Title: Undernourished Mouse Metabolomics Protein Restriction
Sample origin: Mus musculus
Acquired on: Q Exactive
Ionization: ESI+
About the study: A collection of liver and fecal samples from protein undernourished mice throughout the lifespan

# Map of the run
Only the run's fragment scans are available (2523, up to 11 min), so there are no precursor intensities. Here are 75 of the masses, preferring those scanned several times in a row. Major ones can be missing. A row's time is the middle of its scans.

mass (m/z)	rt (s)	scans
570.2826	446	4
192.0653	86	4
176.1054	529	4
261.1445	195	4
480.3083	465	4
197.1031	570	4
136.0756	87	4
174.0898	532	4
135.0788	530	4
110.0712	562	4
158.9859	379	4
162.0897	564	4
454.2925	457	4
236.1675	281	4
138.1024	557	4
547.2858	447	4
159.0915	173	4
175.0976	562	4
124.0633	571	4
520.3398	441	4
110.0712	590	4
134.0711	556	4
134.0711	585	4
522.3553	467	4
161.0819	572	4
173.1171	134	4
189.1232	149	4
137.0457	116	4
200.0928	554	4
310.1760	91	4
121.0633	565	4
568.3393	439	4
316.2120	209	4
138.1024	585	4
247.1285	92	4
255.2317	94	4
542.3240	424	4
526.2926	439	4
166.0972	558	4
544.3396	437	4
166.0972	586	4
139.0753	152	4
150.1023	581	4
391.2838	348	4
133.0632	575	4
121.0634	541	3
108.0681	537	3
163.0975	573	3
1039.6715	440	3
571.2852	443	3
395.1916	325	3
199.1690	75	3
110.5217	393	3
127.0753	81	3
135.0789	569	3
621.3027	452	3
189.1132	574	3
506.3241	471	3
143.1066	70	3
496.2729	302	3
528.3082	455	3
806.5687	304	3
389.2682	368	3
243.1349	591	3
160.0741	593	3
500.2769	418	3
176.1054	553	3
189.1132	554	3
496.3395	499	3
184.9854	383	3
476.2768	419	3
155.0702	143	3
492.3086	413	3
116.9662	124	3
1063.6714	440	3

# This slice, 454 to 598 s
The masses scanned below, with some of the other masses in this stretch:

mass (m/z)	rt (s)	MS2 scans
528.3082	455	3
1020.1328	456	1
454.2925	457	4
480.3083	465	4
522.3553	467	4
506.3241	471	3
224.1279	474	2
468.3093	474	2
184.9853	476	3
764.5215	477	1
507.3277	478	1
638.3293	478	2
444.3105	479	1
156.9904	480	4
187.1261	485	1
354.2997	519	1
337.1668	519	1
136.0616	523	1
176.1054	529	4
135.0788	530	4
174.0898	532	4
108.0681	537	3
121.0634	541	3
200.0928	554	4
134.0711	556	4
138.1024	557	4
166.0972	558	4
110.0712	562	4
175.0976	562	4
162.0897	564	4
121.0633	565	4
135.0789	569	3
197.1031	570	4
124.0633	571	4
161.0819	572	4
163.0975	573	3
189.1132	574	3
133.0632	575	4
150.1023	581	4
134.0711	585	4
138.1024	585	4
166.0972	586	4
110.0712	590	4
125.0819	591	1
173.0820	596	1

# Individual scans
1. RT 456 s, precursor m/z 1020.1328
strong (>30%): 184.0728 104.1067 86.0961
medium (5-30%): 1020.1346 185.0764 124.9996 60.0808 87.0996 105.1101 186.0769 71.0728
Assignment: Small ions: 104.1067 C5H14NO+, 86.0961 C5H12N+, 60.0808 C3H10N+. Commonly read as 104.1067 (choline), though other structures fit.

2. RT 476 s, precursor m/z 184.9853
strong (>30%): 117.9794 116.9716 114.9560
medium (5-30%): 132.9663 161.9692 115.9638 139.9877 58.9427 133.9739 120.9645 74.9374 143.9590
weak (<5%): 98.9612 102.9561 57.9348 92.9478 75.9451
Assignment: Reads as inorganic or metal-containing ion.

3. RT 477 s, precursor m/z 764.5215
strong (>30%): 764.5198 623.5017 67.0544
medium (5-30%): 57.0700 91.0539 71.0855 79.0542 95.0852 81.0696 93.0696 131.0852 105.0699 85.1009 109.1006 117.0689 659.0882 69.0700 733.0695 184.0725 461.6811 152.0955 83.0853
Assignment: The ion is C43H75NO8P+. Class: Glycerophospholipids.
Assigned peaks:
764.5198: C43H75NO8P+ (precursor)
623.5017: C41H67O4+
184.0725: C5H15NO4P+
131.0852: C10H11+
117.0689: C9H9+
109.1006: C8H13+
105.0699: C8H9+
95.0852: C7H11+
93.0696: C7H9+
91.0539: C7H7+
85.1009: C6H13+
83.0853: C6H11+
81.0696: C6H9+
79.0542: C6H7+
71.0855: C5H11+
69.0700: C5H9+
67.0544: C5H7+
57.0700: C4H9+

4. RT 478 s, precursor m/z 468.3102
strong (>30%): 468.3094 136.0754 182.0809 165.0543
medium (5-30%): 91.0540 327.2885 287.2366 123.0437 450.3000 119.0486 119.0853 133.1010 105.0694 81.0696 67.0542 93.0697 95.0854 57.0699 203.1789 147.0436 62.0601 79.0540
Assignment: Tentatively the lipid FA 20:4 amide of tyrosine (C29H41NO4, [M+H]+).
Assigned peaks:
468.3094: C29H42NO4+ (precursor)
450.3000: C29H40NO3+ (loss of H2O)
287.2366: C20H31O+
203.1789: C15H23+
182.0809: C9H12NO3+
165.0543: C9H9O3+
147.0436: C9H7O2+
136.0754: C8H10NO+
133.1010: C10H13+
123.0437: C7H7O2+
119.0853: C9H11+
119.0486: C8H7O+
105.0694: C8H9+
95.0854: C7H11+
93.0697: C7H9+
91.0540: C7H7+
81.0696: C6H9+
79.0540: C6H7+
67.0542: C5H7+
62.0601: C2H8NO+
57.0699: C4H9+

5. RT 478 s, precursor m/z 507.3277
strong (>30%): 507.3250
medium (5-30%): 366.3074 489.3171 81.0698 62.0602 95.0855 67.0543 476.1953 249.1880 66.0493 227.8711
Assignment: Tentative composition C25H49NO7P+. The selected precursor is its M+1 isotope peak.

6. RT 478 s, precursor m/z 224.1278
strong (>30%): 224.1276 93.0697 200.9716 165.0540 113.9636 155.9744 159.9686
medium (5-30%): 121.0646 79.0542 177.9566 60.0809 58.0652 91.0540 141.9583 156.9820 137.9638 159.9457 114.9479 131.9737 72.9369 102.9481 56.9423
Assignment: Tentative composition C12H18NO3+.

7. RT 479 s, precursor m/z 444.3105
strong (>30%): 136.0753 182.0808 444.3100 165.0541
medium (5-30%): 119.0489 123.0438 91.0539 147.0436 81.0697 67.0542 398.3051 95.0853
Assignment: Tentatively the lipid FA 18:2 amide of tyrosine (C27H41NO4, [M+H]+).
Assigned peaks:
444.3100: C27H42NO4+ (precursor)
398.3051: C26H40NO2+ (loss of CH2O2)
182.0808: C9H12NO3+
165.0541: C9H9O3+
147.0436: C9H7O2+
136.0753: C8H10NO+
123.0438: C7H7O2+
119.0489: C8H7O+
95.0853: C7H11+
91.0539: C7H7+
81.0697: C6H9+
67.0542: C5H7+

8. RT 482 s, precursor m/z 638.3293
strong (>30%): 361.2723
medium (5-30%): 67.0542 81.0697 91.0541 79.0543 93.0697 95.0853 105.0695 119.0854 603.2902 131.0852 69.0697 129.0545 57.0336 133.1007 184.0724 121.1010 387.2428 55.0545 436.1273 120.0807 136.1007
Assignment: Tentatively the lipid LPI 20:4 (C29H49O12P, [M+NH4]+).
Assigned peaks:
603.2902: C29H48O11P+ (loss of H2O + NH3)
361.2723: C23H37O3+
184.0724: C5H15NO4P+
133.1007: C10H13+
131.0852: C10H11+
129.0545: C6H9O3+
121.1010: C9H13+
119.0854: C9H11+
105.0695: C8H9+
95.0853: C7H11+
93.0697: C7H9+
91.0541: C7H7+
81.0697: C6H9+
79.0543: C6H7+
69.0697: C5H9+
67.0542: C5H7+
57.0336: C3H5O+
55.0545: C4H7+

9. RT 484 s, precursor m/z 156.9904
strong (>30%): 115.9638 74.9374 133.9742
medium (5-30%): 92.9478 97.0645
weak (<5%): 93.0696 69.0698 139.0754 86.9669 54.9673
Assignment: Reads as inorganic or metal-containing ion.

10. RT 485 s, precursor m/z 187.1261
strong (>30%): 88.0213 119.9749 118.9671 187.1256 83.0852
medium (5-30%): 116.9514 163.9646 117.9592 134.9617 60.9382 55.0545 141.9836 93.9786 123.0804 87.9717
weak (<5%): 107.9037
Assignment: Tentative composition C9H19N2S+. The call may need more than this one scan. Much of the strong signal is not assigned to this ion.

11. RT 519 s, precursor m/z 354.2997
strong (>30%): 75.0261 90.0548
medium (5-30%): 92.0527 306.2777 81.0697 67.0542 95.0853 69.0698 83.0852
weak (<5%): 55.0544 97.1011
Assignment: The ion is C21H40NO3+. Much of the strong signal is not assigned to this ion.

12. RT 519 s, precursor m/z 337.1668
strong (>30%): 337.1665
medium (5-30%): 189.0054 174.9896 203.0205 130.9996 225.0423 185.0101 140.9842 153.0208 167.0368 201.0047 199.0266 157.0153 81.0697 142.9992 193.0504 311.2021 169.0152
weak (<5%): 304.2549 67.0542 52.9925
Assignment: Likely nickel adduct ion: NiC18H31O2+.

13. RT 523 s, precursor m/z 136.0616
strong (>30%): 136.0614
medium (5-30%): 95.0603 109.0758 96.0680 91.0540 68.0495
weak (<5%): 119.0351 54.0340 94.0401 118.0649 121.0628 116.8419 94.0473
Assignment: The ion is C5H6N5+.

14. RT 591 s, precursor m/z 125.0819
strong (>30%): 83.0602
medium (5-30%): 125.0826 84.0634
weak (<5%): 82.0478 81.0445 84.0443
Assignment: Small ions: 83.0602 C4H7N2+. Formula candidates: C5H9N4+, score 0.77. If right, neutral C5H8N4, [M+H]+.

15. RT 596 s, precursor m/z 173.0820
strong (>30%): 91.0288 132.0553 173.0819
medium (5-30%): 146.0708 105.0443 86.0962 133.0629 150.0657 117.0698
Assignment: The ion is C9H9N4+.
Assigned peaks:
173.0819: C9H9N4+ (precursor)
146.0708: C8H8N3+ (loss of HCN)
132.0553: C7H6N3+ (loss of C2H3N)
105.0443: C6H5N2+ (loss of C3H4N2)
91.0288: C5H3N2+ (loss of C4H6N2)

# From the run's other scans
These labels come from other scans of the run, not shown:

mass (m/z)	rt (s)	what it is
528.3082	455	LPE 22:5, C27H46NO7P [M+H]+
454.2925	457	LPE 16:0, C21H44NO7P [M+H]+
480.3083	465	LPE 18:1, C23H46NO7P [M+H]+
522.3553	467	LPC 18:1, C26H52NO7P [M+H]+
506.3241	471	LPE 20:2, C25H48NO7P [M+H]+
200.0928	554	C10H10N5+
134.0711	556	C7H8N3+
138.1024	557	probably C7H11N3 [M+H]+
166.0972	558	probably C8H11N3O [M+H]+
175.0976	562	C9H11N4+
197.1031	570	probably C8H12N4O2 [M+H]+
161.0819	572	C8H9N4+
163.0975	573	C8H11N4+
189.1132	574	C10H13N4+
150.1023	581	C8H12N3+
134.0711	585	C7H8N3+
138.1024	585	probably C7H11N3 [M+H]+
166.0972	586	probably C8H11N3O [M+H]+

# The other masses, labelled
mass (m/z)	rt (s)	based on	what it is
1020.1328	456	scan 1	not assigned
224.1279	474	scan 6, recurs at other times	tentatively C12H18NO3+ (perhaps background, or a peak's tail)
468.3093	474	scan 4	tentatively FA 20:4 amide of tyrosine, C29H41NO4 [M+H]+
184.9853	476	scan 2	probably an inorganic or metal-containing ion
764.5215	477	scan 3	C43H75NO8P+
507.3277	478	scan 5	perhaps an isotope peak of C25H49NO7P+
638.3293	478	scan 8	tentatively LPI 20:4, C29H49O12P [M+NH4]+
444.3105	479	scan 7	tentatively FA 18:2 amide of tyrosine, C27H41NO4 [M+H]+
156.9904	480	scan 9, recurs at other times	probably an inorganic or metal-containing ion (perhaps background, or a peak's tail)
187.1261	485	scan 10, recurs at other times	tentatively C9H19N2S+ (the spectrum may be mixed) (perhaps background, or a peak's tail)
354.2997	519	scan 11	probably C21H40NO3+ (the spectrum may be mixed)
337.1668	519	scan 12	probably a nickel adduct ion
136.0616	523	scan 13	probably C5H6N5+
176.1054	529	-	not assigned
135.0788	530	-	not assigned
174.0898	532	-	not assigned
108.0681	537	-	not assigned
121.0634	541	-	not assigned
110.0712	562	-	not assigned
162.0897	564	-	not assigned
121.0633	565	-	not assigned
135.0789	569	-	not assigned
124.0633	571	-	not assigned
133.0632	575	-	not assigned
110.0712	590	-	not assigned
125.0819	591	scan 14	not assigned
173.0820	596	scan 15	C9H9N4+